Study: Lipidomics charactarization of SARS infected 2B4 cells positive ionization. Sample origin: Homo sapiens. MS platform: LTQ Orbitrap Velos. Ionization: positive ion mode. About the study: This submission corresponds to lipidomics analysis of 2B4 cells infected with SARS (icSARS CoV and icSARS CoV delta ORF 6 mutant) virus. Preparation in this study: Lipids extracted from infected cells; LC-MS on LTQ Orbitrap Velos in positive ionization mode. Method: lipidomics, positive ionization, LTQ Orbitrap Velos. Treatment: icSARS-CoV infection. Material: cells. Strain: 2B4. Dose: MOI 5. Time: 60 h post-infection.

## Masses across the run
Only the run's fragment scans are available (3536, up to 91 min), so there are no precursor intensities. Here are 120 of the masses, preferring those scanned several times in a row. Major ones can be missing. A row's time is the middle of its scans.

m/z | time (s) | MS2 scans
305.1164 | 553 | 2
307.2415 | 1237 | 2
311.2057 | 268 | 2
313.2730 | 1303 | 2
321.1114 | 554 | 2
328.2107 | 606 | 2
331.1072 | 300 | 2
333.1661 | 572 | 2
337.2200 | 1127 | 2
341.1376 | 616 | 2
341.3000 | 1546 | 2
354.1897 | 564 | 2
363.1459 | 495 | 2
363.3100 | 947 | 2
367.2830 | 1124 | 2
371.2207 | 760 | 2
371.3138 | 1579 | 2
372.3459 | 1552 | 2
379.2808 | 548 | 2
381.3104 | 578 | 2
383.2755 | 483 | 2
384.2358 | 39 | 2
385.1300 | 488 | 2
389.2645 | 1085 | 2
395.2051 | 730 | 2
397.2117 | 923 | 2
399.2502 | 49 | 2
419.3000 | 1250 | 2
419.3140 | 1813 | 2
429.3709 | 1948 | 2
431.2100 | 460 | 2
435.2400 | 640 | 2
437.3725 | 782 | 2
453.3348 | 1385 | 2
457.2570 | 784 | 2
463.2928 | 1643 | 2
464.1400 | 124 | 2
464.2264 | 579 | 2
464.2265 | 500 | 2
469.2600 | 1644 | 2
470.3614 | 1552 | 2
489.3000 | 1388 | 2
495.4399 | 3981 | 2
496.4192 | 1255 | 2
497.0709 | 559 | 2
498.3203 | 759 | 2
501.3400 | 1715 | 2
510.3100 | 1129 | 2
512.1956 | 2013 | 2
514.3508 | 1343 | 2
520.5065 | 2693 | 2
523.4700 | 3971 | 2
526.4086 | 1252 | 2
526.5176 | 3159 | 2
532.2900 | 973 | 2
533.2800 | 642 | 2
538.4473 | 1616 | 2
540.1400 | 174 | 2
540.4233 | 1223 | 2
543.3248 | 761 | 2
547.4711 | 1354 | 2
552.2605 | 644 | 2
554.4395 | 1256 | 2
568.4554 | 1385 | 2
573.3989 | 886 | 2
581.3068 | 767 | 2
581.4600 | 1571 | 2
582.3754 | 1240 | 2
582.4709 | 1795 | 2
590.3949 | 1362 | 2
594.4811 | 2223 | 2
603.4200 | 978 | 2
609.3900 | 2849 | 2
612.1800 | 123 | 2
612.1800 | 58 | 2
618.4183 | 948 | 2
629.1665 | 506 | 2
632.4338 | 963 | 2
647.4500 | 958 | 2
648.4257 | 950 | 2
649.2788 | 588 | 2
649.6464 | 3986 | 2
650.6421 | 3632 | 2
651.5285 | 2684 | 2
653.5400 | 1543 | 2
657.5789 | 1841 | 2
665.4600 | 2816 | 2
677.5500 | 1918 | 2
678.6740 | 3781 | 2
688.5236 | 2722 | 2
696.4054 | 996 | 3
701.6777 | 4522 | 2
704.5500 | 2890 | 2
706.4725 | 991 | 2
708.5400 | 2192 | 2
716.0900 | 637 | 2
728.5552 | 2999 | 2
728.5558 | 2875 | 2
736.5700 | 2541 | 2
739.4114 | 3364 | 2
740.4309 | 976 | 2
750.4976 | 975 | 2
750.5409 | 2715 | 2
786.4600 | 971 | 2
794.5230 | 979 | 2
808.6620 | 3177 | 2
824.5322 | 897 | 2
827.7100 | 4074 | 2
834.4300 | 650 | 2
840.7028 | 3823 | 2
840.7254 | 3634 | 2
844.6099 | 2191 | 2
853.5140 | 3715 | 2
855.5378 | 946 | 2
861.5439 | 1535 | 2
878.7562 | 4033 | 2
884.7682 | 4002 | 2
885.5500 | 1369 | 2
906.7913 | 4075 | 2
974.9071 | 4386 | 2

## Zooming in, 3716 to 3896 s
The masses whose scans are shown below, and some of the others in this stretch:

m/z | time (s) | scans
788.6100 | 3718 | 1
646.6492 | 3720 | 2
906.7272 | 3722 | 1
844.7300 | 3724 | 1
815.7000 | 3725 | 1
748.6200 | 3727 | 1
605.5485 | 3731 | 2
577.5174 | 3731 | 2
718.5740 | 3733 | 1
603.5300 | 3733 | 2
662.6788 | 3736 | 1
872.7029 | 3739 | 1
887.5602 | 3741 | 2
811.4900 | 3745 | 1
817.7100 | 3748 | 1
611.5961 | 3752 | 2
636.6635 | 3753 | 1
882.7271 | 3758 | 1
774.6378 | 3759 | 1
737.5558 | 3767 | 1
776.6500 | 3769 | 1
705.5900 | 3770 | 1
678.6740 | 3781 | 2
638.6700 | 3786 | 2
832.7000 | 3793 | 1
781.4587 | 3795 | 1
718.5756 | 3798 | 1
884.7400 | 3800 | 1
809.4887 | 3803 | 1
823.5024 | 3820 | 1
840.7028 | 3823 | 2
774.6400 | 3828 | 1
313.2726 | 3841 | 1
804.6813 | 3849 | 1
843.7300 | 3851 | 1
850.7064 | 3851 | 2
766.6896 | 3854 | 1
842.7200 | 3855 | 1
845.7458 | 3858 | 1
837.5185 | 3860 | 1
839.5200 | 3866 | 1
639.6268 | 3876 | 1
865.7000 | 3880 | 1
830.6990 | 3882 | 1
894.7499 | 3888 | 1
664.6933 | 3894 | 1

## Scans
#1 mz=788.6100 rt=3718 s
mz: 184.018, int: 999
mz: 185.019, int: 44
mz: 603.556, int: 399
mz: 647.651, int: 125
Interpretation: The ion is C44H87NO8P+. This scan alone may not settle the call. Much of the strong signal is not assigned to this ion.

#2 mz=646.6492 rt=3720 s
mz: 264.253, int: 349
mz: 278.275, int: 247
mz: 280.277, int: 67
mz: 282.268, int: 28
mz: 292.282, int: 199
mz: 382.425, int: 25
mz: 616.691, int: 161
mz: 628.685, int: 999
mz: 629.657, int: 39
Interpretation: Best ion formula, uncertain: C43H84NO2+. This scan alone may not settle the call. Much of the strong signal is not assigned to this ion.

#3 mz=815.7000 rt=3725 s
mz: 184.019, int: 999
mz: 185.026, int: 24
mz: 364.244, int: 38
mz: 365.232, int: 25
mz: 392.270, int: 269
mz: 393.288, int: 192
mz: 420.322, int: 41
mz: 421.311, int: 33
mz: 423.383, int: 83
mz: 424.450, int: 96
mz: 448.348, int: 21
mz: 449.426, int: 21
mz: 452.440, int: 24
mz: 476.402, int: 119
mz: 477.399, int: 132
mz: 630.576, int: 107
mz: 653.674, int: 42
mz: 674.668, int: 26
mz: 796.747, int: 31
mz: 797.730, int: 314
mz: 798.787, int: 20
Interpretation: Best ion formula, uncertain: C47H96N2O6P+. This scan alone may not settle the call.

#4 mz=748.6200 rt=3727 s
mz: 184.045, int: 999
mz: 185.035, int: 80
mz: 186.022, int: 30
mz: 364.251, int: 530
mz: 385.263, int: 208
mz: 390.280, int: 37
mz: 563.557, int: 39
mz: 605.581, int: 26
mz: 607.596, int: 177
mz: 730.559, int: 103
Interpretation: Formula candidates: C42H87NO7P+, score 0.55. If right, neutral C42H86NO7P, [M+H]+.

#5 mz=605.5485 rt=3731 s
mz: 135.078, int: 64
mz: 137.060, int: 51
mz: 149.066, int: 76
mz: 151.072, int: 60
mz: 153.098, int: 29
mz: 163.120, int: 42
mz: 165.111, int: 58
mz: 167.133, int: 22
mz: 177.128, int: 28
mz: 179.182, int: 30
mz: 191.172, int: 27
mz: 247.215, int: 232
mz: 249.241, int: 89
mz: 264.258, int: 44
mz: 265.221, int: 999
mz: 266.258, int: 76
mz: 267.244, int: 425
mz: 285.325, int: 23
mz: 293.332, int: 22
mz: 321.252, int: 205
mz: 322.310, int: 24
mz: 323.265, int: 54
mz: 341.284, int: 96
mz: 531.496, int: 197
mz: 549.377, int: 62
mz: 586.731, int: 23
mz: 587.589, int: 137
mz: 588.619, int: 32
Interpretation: The ion is C39H73O4+. This scan alone may not settle the call.

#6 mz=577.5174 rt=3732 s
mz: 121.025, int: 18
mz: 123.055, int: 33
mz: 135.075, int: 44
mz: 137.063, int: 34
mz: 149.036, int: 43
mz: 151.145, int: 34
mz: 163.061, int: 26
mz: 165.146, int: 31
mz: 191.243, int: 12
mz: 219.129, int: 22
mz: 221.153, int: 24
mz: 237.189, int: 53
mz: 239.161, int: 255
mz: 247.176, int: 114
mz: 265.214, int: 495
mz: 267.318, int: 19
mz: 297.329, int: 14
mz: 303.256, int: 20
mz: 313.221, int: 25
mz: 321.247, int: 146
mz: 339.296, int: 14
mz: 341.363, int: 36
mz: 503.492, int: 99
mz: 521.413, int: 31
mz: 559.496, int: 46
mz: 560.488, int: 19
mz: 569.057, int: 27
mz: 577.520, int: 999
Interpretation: The ion is C37H69O4+. This scan alone may not settle the call.

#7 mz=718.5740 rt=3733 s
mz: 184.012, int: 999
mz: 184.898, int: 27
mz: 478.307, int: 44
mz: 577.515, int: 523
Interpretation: Best ion formula, uncertain: C40H81NO7P+. This scan alone may not settle the call. Confidence 0.70.
Peaks: 577.515 C37H69O4+

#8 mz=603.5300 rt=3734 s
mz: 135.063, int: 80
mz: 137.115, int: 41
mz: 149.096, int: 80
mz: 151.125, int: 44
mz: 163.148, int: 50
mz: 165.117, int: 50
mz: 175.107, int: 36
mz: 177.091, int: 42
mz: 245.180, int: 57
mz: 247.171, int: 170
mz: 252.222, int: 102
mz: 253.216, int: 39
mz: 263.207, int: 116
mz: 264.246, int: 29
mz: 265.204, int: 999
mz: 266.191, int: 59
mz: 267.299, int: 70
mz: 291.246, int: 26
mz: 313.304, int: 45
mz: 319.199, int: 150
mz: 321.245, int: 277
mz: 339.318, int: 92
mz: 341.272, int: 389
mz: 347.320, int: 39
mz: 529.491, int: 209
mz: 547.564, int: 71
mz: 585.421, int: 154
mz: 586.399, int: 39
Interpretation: The ion is C39H71O4+. This scan alone may not settle the call.

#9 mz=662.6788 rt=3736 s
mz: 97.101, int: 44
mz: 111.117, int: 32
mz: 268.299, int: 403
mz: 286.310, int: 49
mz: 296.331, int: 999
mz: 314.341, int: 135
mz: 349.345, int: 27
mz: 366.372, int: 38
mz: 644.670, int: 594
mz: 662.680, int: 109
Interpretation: The ion is C44H88NO2+. Confidence 0.98.
Peaks: 97.101 C7H13+; 268.299 C18H38N+; 286.310 C18H40NO+; 296.331 C20H42N+; 314.341 C20H44NO+; 644.670 C44H86NO+ loss of H2O; 662.680 precursor

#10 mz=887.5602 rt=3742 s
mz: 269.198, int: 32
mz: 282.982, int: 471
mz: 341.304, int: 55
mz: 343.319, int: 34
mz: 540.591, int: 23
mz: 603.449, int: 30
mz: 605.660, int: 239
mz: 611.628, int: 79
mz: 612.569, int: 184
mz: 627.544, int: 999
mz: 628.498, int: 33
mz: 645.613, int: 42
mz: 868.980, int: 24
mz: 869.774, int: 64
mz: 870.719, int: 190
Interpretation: Likely formula C45H85O13P ([M+Na]+, ion C45H85NaO13P+). Confidence 0.93. Likely class: Glycerophospholipids. This scan alone may not settle the call.
Peaks: 282.982 C5H9NaO10P+; 341.304 C21H41O3+

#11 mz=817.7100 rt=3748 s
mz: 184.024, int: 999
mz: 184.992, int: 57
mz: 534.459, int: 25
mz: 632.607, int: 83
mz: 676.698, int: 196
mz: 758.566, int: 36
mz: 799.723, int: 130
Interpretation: Best ion formula, uncertain: C47H98N2O6P+. This scan alone may not settle the call.

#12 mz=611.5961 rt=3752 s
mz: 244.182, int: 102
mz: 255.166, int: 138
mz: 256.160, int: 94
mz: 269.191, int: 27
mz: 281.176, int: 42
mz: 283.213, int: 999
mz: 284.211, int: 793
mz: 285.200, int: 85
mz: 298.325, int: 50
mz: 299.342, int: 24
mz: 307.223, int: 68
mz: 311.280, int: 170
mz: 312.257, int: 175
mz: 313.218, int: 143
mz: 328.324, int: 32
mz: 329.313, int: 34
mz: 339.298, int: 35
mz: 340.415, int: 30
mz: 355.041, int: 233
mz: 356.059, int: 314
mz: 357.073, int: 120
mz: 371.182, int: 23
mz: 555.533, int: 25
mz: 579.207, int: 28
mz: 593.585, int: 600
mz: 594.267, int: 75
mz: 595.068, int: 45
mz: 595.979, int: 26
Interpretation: Best ion formula, uncertain: C39H79O4+. This scan alone may not settle the call.

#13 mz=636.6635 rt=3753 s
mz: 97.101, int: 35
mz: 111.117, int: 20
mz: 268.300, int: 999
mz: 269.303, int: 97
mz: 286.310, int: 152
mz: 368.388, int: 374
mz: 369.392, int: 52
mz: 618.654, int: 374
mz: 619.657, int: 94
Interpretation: Tentatively N-[(2S,3R)-3-hydroxyoctadecan-2-yl]tetracosanamide, CCCCCCCCCCCCCCCCCCCCCCCC(=O)NC(C)C(O)CCCCCCCCCCCCCCC or a related isomer (C42H85NO2, [M+H]+). Confidence 0.52.
Peaks: 268.300 C18H38N+; 286.310 C18H40NO+; 368.388 C24H50NO+; 618.654 C42H84NO+ loss of H2O

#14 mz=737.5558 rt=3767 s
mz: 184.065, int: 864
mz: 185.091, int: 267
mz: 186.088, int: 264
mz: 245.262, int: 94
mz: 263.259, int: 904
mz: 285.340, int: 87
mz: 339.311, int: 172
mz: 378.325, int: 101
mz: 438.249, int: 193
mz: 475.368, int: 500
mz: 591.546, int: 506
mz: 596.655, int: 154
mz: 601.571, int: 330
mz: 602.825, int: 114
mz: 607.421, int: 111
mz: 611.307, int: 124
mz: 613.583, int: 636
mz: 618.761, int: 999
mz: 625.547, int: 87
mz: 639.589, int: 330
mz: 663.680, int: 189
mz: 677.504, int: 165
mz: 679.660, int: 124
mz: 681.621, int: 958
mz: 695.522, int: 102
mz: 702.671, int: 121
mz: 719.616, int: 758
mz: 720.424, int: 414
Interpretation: Best ion formula, uncertain: C42H78N2O6P+. This scan alone may not settle the call.

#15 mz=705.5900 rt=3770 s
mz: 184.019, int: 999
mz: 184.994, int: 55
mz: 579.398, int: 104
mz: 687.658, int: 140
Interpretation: Best ion formula, uncertain: C39H82N2O6P+. This scan alone may not settle the call.

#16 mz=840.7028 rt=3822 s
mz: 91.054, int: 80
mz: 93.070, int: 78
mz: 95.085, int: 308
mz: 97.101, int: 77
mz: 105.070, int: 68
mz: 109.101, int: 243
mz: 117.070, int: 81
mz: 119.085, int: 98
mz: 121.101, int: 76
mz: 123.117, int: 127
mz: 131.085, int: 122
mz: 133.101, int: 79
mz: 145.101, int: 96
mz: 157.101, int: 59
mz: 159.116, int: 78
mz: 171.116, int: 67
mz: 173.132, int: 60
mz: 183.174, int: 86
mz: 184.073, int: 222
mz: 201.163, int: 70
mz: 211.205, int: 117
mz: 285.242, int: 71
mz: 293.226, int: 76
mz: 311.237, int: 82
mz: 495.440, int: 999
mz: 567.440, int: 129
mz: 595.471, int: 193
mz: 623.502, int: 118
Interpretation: triacylglycerol; TG 50:6; C53H90O6; [M+NH4]+.
Peaks: 91.054 C7H7+; 93.070 C7H9+; 95.085 C7H11+; 97.101 C7H13+; 105.070 C8H9+; 109.101 C8H13+; 117.070 C9H9+; 119.085 C9H11+; 121.101 C9H13+; 123.117 C9H15+; 131.085 C10H11+; 133.101 C10H13+; 145.101 C11H13+; 157.101 C12H13+; 159.116 C12H15+; 171.116 C13H15+; 173.132 C13H17+; 183.174 C12H23O+; 201.163 C15H21+; 211.205 C14H27O+; 285.242 C17H33O3+; 293.226 C22H29+; 311.237 C22H31O+; 495.440 C31H59O4+; 567.440 C37H59O4+; 595.471 C39H63O4+; 623.502 C41H67O4+

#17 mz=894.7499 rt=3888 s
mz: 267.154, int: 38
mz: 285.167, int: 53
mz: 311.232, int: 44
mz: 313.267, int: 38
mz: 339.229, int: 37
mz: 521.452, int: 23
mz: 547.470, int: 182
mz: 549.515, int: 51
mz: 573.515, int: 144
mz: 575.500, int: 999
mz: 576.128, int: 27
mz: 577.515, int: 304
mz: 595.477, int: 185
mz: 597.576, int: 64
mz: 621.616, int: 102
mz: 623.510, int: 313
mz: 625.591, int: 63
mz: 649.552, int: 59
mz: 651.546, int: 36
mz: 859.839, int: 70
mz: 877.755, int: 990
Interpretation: The ion is C57H100NO6+. Confidence 0.92.
Peaks: 547.470 C35H63O4+; 575.500 C37H67O4+; 577.515 C37H69O4+; 595.477 C35H65NO6+•; 621.616 C41H81O3+; 623.510 C37H69NO6+•; 625.591 C43H77O2+; 649.552 C44H73O3+; 877.755 C57H99NO5+•

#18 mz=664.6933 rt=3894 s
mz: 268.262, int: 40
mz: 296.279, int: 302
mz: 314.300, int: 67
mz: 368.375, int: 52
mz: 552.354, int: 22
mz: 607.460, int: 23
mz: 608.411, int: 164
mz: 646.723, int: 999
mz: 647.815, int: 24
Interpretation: The ion is C44H90NO2+. This scan alone may not settle the call. Much of the strong signal is not assigned to this ion.

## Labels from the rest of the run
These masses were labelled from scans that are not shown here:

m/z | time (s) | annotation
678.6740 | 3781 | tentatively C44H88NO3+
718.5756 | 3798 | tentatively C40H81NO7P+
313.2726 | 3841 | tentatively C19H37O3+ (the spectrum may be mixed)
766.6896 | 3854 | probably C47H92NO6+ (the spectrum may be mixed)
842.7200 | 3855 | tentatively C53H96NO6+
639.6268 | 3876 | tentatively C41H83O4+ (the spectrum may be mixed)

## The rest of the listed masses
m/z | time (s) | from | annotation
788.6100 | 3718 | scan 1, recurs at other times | probably C44H87NO8P+ (the spectrum may be mixed) (perhaps background, or a peak's tail)
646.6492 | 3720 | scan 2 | tentatively C43H84NO2+ (the spectrum may be mixed)
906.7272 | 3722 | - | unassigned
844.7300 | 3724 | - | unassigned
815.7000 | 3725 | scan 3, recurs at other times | tentatively C47H96N2O6P+ (perhaps background, or a peak's tail)
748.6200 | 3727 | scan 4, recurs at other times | unassigned (perhaps background, or a peak's tail)
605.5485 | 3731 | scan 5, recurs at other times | probably C39H73O4+ (perhaps background, or a peak's tail)
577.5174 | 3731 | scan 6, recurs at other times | probably C37H69O4+ (perhaps background, or a peak's tail)
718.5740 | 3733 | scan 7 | tentatively C40H81NO7P+
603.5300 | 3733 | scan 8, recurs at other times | probably C39H71O4+ (perhaps background, or a peak's tail)
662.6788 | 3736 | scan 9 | C44H88NO2+
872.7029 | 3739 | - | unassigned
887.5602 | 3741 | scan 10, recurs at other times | probably C45H85O13P [M+Na]+ (perhaps background, or a peak's tail)
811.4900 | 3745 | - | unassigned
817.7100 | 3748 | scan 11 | tentatively C47H98N2O6P+
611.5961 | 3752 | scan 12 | tentatively C39H79O4+
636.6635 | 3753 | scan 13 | tentatively N-[(2S,3R)-3-hydroxyoctadecan-2-yl]tetracosanamide or an isomer, C42H85NO2 [M+H]+
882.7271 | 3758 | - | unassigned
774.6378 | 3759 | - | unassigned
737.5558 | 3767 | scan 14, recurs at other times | tentatively C42H78N2O6P+ (perhaps background, or a peak's tail)
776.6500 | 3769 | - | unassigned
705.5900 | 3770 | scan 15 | tentatively C39H82N2O6P+
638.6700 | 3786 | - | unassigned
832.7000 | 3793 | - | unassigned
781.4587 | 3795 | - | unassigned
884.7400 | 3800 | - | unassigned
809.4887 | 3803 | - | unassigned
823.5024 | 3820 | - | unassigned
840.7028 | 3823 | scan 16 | TG 50:6, C53H90O6 [M+NH4]+
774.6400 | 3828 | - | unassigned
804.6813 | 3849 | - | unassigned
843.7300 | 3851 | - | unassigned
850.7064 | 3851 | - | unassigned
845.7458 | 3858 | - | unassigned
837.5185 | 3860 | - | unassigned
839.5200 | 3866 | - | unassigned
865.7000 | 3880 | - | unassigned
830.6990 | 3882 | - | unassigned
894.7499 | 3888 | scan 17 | C57H100NO6+
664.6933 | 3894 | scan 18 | probably C44H90NO2+ (the spectrum may be mixed)